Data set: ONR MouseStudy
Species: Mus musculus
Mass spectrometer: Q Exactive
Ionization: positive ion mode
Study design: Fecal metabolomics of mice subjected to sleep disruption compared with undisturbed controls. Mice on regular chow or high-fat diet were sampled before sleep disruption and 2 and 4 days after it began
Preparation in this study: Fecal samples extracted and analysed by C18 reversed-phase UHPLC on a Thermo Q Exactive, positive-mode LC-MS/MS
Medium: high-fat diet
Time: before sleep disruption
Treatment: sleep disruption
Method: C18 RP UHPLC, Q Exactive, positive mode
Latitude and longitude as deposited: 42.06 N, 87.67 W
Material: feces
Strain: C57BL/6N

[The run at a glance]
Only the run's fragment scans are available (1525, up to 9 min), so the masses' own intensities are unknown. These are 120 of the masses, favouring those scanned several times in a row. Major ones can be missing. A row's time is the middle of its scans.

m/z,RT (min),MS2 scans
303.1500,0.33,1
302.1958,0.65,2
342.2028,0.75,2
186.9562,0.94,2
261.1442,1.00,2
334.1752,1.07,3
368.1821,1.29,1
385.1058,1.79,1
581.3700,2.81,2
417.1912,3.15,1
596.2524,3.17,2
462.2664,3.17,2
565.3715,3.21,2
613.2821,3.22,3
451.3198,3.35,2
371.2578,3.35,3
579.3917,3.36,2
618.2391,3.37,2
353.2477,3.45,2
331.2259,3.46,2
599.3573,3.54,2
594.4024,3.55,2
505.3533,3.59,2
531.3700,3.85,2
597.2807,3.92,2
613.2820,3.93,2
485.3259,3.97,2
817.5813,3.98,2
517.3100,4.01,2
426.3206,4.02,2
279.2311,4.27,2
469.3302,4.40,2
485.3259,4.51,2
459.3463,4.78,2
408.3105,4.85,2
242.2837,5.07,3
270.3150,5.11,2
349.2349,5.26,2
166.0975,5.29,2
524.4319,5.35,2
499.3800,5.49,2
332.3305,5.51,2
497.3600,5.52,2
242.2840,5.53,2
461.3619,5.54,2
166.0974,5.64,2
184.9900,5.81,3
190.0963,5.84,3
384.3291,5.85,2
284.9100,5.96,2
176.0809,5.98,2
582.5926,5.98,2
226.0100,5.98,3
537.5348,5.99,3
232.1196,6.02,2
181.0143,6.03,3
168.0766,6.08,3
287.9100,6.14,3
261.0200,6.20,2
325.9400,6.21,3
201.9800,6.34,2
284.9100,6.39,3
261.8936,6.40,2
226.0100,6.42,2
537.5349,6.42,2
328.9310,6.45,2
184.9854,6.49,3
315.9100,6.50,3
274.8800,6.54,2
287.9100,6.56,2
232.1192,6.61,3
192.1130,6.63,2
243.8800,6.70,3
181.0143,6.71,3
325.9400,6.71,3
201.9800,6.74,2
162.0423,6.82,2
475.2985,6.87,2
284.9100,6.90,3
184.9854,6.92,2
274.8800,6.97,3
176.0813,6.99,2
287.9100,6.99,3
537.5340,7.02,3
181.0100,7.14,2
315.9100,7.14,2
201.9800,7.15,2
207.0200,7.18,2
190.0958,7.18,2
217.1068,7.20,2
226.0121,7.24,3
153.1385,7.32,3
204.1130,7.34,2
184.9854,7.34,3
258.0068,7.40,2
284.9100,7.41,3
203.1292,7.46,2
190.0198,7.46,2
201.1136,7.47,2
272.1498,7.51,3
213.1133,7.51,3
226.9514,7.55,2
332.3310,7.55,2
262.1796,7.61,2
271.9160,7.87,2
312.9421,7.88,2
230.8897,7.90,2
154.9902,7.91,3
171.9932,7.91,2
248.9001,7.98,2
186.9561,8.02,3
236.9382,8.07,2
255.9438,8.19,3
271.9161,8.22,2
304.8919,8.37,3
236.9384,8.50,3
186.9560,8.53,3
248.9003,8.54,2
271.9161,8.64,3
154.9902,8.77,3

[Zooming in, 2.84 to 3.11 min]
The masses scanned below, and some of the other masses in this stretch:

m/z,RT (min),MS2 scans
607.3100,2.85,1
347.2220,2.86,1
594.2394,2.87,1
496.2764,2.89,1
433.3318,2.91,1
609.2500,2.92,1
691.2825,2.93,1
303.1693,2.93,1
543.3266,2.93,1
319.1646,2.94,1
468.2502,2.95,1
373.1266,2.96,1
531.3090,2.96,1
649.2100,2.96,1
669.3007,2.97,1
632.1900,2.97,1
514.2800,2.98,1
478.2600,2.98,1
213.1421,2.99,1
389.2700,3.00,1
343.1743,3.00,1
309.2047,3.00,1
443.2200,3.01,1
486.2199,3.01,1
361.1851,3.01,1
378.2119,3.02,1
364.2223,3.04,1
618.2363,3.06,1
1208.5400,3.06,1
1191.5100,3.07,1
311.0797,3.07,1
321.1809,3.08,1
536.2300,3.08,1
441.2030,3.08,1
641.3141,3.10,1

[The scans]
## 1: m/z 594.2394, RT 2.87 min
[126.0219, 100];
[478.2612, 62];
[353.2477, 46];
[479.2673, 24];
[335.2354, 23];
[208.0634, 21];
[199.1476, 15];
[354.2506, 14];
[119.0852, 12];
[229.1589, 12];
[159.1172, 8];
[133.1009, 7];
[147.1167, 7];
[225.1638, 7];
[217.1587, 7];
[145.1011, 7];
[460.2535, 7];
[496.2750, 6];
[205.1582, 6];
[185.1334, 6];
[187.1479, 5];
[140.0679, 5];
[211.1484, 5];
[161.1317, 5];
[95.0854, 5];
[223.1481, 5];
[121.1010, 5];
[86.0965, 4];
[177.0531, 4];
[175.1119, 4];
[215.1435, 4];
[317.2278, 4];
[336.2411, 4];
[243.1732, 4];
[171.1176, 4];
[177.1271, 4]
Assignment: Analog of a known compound (CC(CCC(=O)NCCS(=O)(=O)O)C1CCC2C3C(O)CC4CC(OS(=O)(=O)O)CCC4(C)C3CCC12C); mass difference +13.9793, +O -H2. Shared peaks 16, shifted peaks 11. Formula C26H43NO10S2, [M+H]+. The link is tentative.
Peaks: m/z 121.1010 C9H13+ | m/z 126.0219 C2H8NO3S+ | m/z 133.1009 C10H13+ | m/z 147.1167 C11H15+ | m/z 159.1172 C12H15+ | m/z 161.1317 C12H17+ | m/z 175.1119 C12H15O+ | m/z 177.1271 C12H17O+ | m/z 187.1479 C14H19+ | m/z 199.1476 C15H19+ | m/z 208.0634 C7H14NO4S+ | m/z 211.1484 C16H19+ | m/z 215.1435 C15H19O+ | m/z 217.1587 C15H21O+ | m/z 225.1638 C17H21+ | m/z 229.1589 C16H21O+ | m/z 243.1732 C17H23O+ | m/z 335.2354 C24H31O+ | m/z 353.2477 C24H33O2+ | m/z 478.2612 C22H40NO10+

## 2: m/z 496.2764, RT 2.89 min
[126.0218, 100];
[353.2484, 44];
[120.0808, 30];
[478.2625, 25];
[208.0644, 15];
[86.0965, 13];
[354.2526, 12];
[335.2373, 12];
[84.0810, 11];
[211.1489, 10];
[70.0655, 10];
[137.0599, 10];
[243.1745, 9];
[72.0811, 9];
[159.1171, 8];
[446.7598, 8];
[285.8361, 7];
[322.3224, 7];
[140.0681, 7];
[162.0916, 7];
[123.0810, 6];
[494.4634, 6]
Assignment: Best ion formula, uncertain: C26H42NO6S+. A better scan would help confirm this.
Peaks: m/z 70.0655 C4H8N+ | m/z 72.0811 C4H10N+ | m/z 84.0810 C5H10N+ | m/z 86.0965 C5H12N+ | m/z 120.0808 C8H10N+ | m/z 123.0810 C8H11O+ | m/z 126.0218 C2H8NO3S+ | m/z 137.0599 C8H9O2+ | m/z 159.1171 C12H15+ | m/z 162.0916 C10H12NO+ | m/z 208.0644 C7H14NO4S+ | m/z 211.1489 C16H19+ | m/z 243.1745 C17H23O+ | m/z 335.2373 C24H31O+ | m/z 478.2625 C26H40NO5S+ (H2O lost)
Candidates for C26H41NO6S [M+H]+, with the chance of each: CC(CCC(=O)NCCS(=O)(=O)O)C1CCC2C3CCC4CC(=O)CCC4(C)C3=CC(O)C12C (in silico): 8% | CC(CCC(=O)NCCS(=O)(=O)O)C1CCC2C3CC(O)C4=CC(=O)CCC4(C)C3CCC12C (in silico): 3% | not listed: 89%

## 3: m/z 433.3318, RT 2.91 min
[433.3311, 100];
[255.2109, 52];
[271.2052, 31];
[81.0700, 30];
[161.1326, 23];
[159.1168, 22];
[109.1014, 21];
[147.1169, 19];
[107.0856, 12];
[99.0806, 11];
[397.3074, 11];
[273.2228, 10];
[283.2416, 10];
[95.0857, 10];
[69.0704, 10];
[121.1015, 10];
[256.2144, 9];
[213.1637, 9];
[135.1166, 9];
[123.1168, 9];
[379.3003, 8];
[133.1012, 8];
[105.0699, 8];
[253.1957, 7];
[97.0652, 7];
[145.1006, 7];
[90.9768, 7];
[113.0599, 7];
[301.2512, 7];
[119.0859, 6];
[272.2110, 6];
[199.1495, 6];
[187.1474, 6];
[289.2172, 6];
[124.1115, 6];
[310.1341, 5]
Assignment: The ion is C27H45O4+.
Peaks: m/z 69.0704 C5H9+ | m/z 81.0700 C6H9+ | m/z 95.0857 C7H11+ | m/z 97.0652 C6H9O+ | m/z 99.0806 C6H11O+ | m/z 105.0699 C8H9+ | m/z 107.0856 C8H11+ | m/z 109.1014 C8H13+ | m/z 113.0599 C6H9O2+ | m/z 119.0859 C9H11+ | m/z 121.1015 C9H13+ | m/z 123.1168 C9H15+ | m/z 133.1012 C10H13+ | m/z 135.1166 C10H15+ | m/z 145.1006 C11H13+ | m/z 147.1169 C11H15+ | m/z 159.1168 C12H15+ | m/z 161.1326 C12H17+ | m/z 187.1474 C14H19+ | m/z 199.1495 C15H19+ | m/z 213.1637 C16H21+ | m/z 255.2109 C19H27+ | m/z 271.2052 C19H27O+ | m/z 273.2228 C19H29O+ | m/z 283.2416 C21H31+ | m/z 289.2172 C19H29O2+ | m/z 301.2512 C21H33O+ | m/z 379.3003 C27H39O+ (3 H2O lost) | m/z 397.3074 C27H41O2+ (2 H2O lost) | m/z 433.3311 C27H45O4+ (precursor)

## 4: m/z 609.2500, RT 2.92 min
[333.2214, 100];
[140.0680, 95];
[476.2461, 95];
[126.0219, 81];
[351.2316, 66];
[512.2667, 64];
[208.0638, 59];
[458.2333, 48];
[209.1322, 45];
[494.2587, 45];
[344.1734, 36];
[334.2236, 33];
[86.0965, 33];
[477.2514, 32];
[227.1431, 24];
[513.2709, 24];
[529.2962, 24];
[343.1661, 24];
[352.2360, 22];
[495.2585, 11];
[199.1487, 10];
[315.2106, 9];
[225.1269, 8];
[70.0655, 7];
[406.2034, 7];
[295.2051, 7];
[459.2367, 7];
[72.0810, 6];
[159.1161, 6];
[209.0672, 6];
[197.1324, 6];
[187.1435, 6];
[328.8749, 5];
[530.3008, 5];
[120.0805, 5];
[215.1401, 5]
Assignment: C26H45N2O10S2+; most likely C26H41NO10S2 as [M+NH4]+. No structure assigned. Likely class: Steroids and steroid derivatives. A better scan would help confirm this.
Peaks: m/z 70.0655 C4H8N+ | m/z 72.0810 C4H10N+ | m/z 86.0965 C5H12N+ | m/z 120.0805 C8H10N+ | m/z 126.0219 C2H8NO3S+ | m/z 159.1161 C12H15+ | m/z 187.1435 C9H19N2O2+ | m/z 197.1324 C15H17+ | m/z 199.1487 C15H19+ | m/z 208.0638 C7H14NO4S+ | m/z 215.1401 C10H19N2O3+ | m/z 227.1431 C16H19O+ | m/z 406.2034 C22H32NO4S+ | m/z 476.2461 C22H38NO10+ | m/z 494.2587 C23H44NO6S2+ | m/z 512.2667 C26H42NO7S+ (H3NO3S lost) | m/z 529.2962 C26H45N2O7S+ (SO3 lost)

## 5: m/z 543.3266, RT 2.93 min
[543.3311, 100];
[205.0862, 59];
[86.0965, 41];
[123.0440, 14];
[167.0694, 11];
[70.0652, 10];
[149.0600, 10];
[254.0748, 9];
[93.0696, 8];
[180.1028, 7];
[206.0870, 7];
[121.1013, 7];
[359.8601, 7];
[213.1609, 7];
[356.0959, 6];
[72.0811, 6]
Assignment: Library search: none. Ranked ion formulas (unconfirmed): C27H47N2O9+, score 0.18. Low-mass fragments fit 121.1013 C9H13+, 93.0696 C7H9+, 86.0965 C5H12N+, 72.0811 C4H10N+, 70.0652 C4H8N+.

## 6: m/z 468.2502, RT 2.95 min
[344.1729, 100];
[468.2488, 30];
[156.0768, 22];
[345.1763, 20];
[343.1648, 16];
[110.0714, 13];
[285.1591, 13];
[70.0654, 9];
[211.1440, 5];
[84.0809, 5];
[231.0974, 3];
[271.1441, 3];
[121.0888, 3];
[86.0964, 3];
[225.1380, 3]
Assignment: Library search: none. Ranked ion formulas (unconfirmed): C26H34N3O5+, score 0.10. Low-mass fragments fit 70.0654 C4H8N+.

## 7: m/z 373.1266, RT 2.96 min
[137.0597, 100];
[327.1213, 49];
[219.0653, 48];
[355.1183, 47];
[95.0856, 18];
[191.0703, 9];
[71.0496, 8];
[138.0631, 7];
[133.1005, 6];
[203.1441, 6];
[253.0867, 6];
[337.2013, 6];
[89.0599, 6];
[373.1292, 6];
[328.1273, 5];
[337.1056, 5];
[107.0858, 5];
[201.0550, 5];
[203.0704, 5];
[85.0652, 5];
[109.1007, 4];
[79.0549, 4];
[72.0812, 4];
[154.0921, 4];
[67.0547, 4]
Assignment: The ion is C20H21O7+.
Peaks: m/z 71.0496 C4H7O+ | m/z 79.0549 C6H7+ | m/z 85.0652 C5H9O+ | m/z 89.0599 C4H9O2+ | m/z 95.0856 C7H11+ | m/z 107.0858 C8H11+ | m/z 109.1007 C8H13+ | m/z 133.1005 C10H13+ | m/z 137.0597 C8H9O2+ | m/z 191.0703 C11H11O3+ | m/z 201.0550 C12H9O3+ | m/z 203.0704 C12H11O3+ | m/z 219.0653 C12H11O4+ | m/z 253.0867 C16H13O3+ | m/z 327.1213 C19H19O5+ (CH2O2 lost) | m/z 337.1056 C20H17O5+ (2 H2O lost) | m/z 355.1183 C20H19O6+ (H2O lost) | m/z 373.1292 C20H21O7+ (precursor)

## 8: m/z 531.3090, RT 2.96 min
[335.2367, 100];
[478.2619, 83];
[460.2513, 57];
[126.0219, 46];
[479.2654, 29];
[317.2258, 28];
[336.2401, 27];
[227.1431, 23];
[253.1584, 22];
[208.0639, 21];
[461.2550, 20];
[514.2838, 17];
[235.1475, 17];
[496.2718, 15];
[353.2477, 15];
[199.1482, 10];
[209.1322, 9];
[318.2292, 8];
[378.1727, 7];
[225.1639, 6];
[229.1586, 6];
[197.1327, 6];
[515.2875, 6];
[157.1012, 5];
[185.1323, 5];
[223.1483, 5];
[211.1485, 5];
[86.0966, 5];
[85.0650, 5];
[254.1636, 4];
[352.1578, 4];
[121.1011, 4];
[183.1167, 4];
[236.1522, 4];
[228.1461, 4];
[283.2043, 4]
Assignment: C26H47N2O7S+; most likely C26H43NO7S as [M+NH4]+. No structure assigned. Likely class: Steroids and steroid derivatives.
Peaks: m/z 85.0650 C5H9O+ | m/z 86.0966 C5H12N+ | m/z 121.1011 C9H13+ | m/z 126.0219 C2H8NO3S+ | m/z 157.1012 C12H13+ | m/z 183.1167 C14H15+ | m/z 185.1323 C14H17+ | m/z 197.1327 C15H17+ | m/z 199.1482 C15H19+ | m/z 208.0639 C7H14NO4S+ | m/z 211.1485 C16H19+ | m/z 225.1639 C17H21+ | m/z 227.1431 C16H19O+ | m/z 229.1586 C16H21O+ | m/z 460.2513 C26H38NO4S+ | m/z 478.2619 C26H40NO5S+ (2 H2O + NH3 lost) | m/z 496.2718 C26H42NO6S+ (H2O + NH3 lost) | m/z 514.2838 C26H44NO7S+ (NH3 lost)
Candidates for C26H43NO7S [M+NH4]+, with the chance of each: 7-oxo-taurodeoxycholate, CC(CCC(=O)NCCS(=O)(=O)O)C1CCC2C3C(=O)CC4CC(O)CCC4(C)C3CC(O)C12C: 44% | not listed: 56%

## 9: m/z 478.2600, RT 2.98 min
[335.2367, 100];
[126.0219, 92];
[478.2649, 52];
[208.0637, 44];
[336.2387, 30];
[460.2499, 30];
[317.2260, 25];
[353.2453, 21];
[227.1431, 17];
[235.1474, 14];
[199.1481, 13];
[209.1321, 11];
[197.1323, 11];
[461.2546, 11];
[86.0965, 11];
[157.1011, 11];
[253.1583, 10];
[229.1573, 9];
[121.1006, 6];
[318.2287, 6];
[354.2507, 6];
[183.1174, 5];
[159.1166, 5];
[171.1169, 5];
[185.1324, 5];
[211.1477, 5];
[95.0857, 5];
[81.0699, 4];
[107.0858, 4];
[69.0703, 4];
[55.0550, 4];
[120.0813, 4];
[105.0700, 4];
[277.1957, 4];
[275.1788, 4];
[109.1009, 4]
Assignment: Comes out with scan 8, and the two masses fit one molecule, C26H43NO7S, as [M+NH4]+ there and [M+H-2H2O]+ here. That would make the ion C26H40NO5S+.
Peaks: m/z 81.0699 C6H9+ | m/z 86.0965 C5H12N+ | m/z 95.0857 C7H11+ | m/z 107.0858 C8H11+ | m/z 121.1006 C9H13+ | m/z 126.0219 C2H8NO3S+ | m/z 157.1011 C12H13+ | m/z 159.1166 C12H15+ | m/z 171.1169 C13H15+ | m/z 183.1174 C14H15+ | m/z 185.1324 C14H17+ | m/z 197.1323 C15H17+ | m/z 199.1481 C15H19+ | m/z 208.0637 C7H14NO4S+ | m/z 209.1321 C16H17+ | m/z 211.1477 C16H19+ | m/z 227.1431 C16H19O+ | m/z 229.1573 C16H21O+ | m/z 235.1474 C18H19+ | m/z 253.1583 C18H21O+ | m/z 317.2260 C24H29+ | m/z 335.2367 C24H31O+ | m/z 353.2453 C24H33O2+ | m/z 460.2499 C26H38NO4S+ (H2O lost) | m/z 478.2649 C26H40NO5S+ (precursor)

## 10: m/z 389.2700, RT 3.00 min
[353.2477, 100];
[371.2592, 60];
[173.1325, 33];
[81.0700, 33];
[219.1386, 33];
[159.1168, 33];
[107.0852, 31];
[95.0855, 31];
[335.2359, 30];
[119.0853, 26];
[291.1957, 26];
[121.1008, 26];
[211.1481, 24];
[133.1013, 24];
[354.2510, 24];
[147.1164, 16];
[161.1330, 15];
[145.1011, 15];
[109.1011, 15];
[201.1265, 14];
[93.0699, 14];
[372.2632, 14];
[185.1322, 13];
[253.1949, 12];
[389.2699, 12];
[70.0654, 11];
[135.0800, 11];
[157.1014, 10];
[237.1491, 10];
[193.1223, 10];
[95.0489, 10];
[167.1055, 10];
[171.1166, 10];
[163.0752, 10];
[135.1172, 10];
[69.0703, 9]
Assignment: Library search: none. No formula scored well. Mass differences fit H2O to 371.2592, 2 H2O to 353.2477. Low-mass fragments fit 173.1325 C13H17+, 171.1166 C13H15+, 161.1330 C12H17+, 159.1168 C12H15+, 157.1014 C12H13+, 147.1164 C11H15+, 145.1011 C11H13+, 135.1172 C10H15+, 133.1013 C10H13+, 121.1008 C9H13+, 119.0853 C9H11+, 109.1011 C8H13+, 107.0852 C8H11+, 95.0855 C7H11+, 93.0699 C7H9+, 81.0700 C6H9+, 70.0654 C4H8N+, 69.0703 C5H9+.

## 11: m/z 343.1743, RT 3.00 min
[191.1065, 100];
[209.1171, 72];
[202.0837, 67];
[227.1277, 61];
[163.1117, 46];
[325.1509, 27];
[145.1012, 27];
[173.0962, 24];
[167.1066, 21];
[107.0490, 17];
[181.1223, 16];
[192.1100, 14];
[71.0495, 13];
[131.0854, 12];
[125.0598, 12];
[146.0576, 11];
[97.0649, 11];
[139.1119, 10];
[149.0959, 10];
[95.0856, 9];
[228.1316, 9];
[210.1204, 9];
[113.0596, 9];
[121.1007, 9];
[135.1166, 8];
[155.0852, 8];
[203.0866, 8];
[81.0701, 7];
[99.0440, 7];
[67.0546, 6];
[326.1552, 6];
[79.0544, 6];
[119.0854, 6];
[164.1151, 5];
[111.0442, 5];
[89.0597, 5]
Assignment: The ion is C17H27O7+.
Peaks: m/z 67.0546 C5H7+ | m/z 71.0495 C4H7O+ | m/z 79.0544 C6H7+ | m/z 81.0701 C6H9+ | m/z 89.0597 C4H9O2+ | m/z 95.0856 C7H11+ | m/z 97.0649 C6H9O+ | m/z 99.0440 C5H7O2+ | m/z 107.0490 C7H7O+ | m/z 111.0442 C6H7O2+ | m/z 113.0596 C6H9O2+ | m/z 119.0854 C9H11+ | m/z 121.1007 C9H13+ | m/z 125.0598 C7H9O2+ | m/z 131.0854 C10H11+ | m/z 135.1166 C10H15+ | m/z 139.1119 C9H15O+ | m/z 145.1012 C11H13+ | m/z 149.0959 C10H13O+ | m/z 155.0852 C12H11+ | m/z 163.1117 C11H15O+ | m/z 167.1066 C10H15O2+ | m/z 173.0962 C12H13O+ | m/z 181.1223 C11H17O2+ | m/z 191.1065 C12H15O2+ | m/z 209.1171 C12H17O3+ | m/z 227.1277 C12H19O4+

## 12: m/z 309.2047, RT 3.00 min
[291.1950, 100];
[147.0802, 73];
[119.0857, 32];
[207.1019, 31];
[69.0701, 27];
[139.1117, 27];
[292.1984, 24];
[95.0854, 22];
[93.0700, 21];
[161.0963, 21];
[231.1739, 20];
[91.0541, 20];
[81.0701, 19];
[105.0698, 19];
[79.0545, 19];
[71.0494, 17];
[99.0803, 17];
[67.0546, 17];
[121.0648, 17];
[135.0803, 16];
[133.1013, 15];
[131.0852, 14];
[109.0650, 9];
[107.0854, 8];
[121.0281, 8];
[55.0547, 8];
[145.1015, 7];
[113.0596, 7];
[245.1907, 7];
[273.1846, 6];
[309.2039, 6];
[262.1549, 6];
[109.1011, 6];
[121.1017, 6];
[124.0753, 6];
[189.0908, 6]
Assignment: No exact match. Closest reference: FA 18:2;O3 ([M+H-2H2O]+ 293.2111), shifted by +15.9949 (+O). (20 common, 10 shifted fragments) That gives C18H29O4+. The link is tentative.
Peaks: m/z 55.0547 C4H7+ | m/z 67.0546 C5H7+ | m/z 69.0701 C5H9+ | m/z 71.0494 C4H7O+ | m/z 79.0545 C6H7+ | m/z 81.0701 C6H9+ | m/z 91.0541 C7H7+ | m/z 93.0700 C7H9+ | m/z 95.0854 C7H11+ | m/z 99.0803 C6H11O+ | m/z 105.0698 C8H9+ | m/z 107.0854 C8H11+ | m/z 109.0650 C7H9O+ | m/z 109.1011 C8H13+ | m/z 113.0596 C6H9O2+ | m/z 119.0857 C9H11+ | m/z 121.0648 C8H9O+ | m/z 121.1017 C9H13+ | m/z 131.0852 C10H11+ | m/z 133.1013 C10H13+ | m/z 135.0803 C9H11O+ | m/z 139.1117 C9H15O+ | m/z 145.1015 C11H13+ | m/z 147.0802 C10H11O+ | m/z 161.0963 C11H13O+ | m/z 245.1907 C17H25O+ (CH2O2 + H2O lost) | m/z 273.1846 C18H25O2+ (2 H2O lost) | m/z 291.1950 C18H27O3+ (H2O lost) | m/z 309.2039 C18H29O4+ (precursor)

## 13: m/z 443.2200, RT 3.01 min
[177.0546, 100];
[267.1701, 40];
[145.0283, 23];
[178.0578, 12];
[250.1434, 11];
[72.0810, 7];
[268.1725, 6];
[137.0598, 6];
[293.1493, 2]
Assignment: The ion is C24H31N2O6+.
Peaks: m/z 72.0810 C4H10N+ | m/z 137.0598 C8H9O2+ | m/z 145.0283 C9H5O2+ | m/z 177.0546 C10H9O3+ | m/z 250.1434 C14H20NO3+ | m/z 267.1701 C14H23N2O3+

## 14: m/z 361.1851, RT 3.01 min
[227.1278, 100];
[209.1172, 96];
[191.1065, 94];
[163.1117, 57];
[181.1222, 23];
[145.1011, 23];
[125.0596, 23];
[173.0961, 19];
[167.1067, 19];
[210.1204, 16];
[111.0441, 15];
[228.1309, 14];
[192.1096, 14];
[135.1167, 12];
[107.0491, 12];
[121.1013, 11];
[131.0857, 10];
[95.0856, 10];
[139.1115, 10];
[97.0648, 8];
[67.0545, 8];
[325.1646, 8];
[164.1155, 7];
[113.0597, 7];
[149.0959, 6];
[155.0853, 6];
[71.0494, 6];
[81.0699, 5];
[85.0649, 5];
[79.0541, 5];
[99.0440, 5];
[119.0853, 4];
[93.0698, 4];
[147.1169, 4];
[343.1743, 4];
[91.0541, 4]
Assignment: C17H29O8+; most likely C17H28O8 as [M+H]+. No structure assigned.
Peaks: m/z 67.0545 C5H7+ | m/z 71.0494 C4H7O+ | m/z 79.0541 C6H7+ | m/z 81.0699 C6H9+ | m/z 85.0649 C5H9O+ | m/z 93.0698 C7H9+ | m/z 95.0856 C7H11+ | m/z 97.0648 C6H9O+ | m/z 99.0440 C5H7O2+ | m/z 107.0491 C7H7O+ | m/z 111.0441 C6H7O2+ | m/z 113.0597 C6H9O2+ | m/z 119.0853 C9H11+ | m/z 121.1013 C9H13+ | m/z 125.0596 C7H9O2+ | m/z 131.0857 C10H11+ | m/z 135.1167 C10H15+ | m/z 139.1115 C9H15O+ | m/z 145.1011 C11H13+ | m/z 147.1169 C11H15+ | m/z 149.0959 C10H13O+ | m/z 155.0853 C12H11+ | m/z 163.1117 C11H15O+ | m/z 167.1067 C10H15O2+ | m/z 173.0961 C12H13O+ | m/z 181.1222 C11H17O2+ | m/z 191.1065 C12H15O2+ | m/z 209.1172 C12H17O3+ | m/z 227.1278 C12H19O4+ | m/z 325.1646 C17H25O6+ (2 H2O lost)

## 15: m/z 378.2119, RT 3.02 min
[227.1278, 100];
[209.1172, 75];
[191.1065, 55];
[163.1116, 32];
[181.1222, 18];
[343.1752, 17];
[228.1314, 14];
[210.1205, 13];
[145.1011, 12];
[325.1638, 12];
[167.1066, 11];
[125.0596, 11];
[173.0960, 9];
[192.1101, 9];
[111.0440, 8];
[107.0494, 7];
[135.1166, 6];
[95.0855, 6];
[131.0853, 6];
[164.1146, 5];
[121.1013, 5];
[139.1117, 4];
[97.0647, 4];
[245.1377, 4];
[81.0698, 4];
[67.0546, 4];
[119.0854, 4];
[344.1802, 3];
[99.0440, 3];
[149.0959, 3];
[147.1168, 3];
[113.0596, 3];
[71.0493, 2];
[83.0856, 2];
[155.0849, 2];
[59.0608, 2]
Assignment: Elutes with scan 14, and together they fit one molecule, C17H28O8, as [M+H]+ there and [M+NH4]+ here. So this ion is probably C17H32NO8+.
Peaks: m/z 81.0698 C6H9+ | m/z 95.0855 C7H11+ | m/z 97.0647 C6H9O+ | m/z 107.0494 C7H7O+ | m/z 111.0440 C6H7O2+ | m/z 121.1013 C9H13+ | m/z 125.0596 C7H9O2+ | m/z 131.0853 C10H11+ | m/z 135.1166 C10H15+ | m/z 139.1117 C9H15O+ | m/z 145.1011 C11H13+ | m/z 163.1116 C11H15O+ | m/z 167.1066 C10H15O2+ | m/z 173.0960 C12H13O+ | m/z 181.1222 C11H17O2+ | m/z 191.1065 C12H15O2+ | m/z 227.1278 C12H19O4+ | m/z 245.1377 C12H21O5+ | m/z 325.1638 C17H25O6+ (2 H2O + NH3 lost) | m/z 343.1752 C17H27O7+ (H2O + NH3 lost)

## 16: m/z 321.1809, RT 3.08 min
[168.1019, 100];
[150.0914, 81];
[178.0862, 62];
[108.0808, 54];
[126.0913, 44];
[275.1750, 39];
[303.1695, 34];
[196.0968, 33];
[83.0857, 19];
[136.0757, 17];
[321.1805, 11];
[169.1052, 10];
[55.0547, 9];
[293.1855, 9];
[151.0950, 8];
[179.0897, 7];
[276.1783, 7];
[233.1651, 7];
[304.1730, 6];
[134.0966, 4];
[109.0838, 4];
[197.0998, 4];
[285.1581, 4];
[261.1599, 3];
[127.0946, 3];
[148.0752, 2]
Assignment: C17H25N2O4+; most likely C17H24N2O4 as [M+H]+. No structure assigned.
Peaks: m/z 55.0547 C4H7+ | m/z 83.0857 C6H11+ | m/z 108.0808 C7H10N+ | m/z 126.0913 C7H12NO+ | m/z 134.0966 C9H12N+ | m/z 136.0757 C8H10NO+ | m/z 150.0914 C9H12NO+ | m/z 168.1019 C9H14NO2+ | m/z 178.0862 C10H12NO2+ | m/z 196.0968 C10H14NO3+ | m/z 233.1651 C14H21N2O+ (C3H4O3 lost) | m/z 275.1750 C16H23N2O2+ (CH2O2 lost) | m/z 293.1855 C16H25N2O3+ (CO lost) | m/z 303.1695 C17H23N2O3+ (H2O lost) | m/z 321.1805 C17H25N2O4+ (precursor)

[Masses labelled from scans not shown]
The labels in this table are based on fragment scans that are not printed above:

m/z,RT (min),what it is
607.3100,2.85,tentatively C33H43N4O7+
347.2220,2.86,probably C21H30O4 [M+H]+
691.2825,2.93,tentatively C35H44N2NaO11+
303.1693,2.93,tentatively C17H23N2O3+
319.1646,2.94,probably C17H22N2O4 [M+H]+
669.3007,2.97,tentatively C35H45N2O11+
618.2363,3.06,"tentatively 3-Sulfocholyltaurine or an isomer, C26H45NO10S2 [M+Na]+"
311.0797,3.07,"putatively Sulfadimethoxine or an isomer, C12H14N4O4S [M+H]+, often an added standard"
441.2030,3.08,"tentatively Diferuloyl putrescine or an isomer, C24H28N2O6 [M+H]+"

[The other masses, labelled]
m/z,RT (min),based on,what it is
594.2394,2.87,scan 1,probably C26H43NO10S2 [M+H]+
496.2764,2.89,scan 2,tentatively C26H42NO6S+
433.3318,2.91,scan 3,C27H45O4+
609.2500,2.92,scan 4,probably C26H41NO10S2 [M+NH4]+
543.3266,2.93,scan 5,unknown
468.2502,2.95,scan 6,unknown
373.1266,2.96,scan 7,C20H21O7+
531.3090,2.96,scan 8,probably C26H43NO7S [M+NH4]+
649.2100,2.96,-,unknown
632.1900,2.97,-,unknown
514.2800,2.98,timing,probably [M+H]+ of the molecule that gives 531.3090 (C26H43NO7S)
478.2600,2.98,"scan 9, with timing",probably [M+H-2H2O]+ of the molecule that gives 531.3090 (C26H43NO7S)
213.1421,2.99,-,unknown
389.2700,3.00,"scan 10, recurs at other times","unknown (perhaps background, or a peak's tail)"
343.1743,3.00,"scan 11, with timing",probably [M+H-H2O]+ of the molecule that gives 361.1851 (C17H28O8)
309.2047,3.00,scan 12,C18H29O4+
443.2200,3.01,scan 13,C24H31N2O6+
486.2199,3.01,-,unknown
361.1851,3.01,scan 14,probably C17H28O8 [M+H]+
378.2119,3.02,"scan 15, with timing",probably [M+NH4]+ of the molecule that gives 361.1851 (C17H28O8)
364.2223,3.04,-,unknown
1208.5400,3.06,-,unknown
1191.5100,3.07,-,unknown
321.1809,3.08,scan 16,probably C17H24N2O4 [M+H]+
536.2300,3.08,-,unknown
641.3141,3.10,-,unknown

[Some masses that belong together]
- At 2.96 min, 3 masses probably come from one molecule, C26H43NO7S: 531.3090 [M+NH4]+, 514.2800 [M+H]+ and 478.2600 [M+H-2H2O]+.
- At 3.01 min, 3 masses probably come from one molecule, C17H28O8: 361.1851 [M+H]+, 378.2119 [M+NH4]+ and 343.1743 [M+H-H2O]+.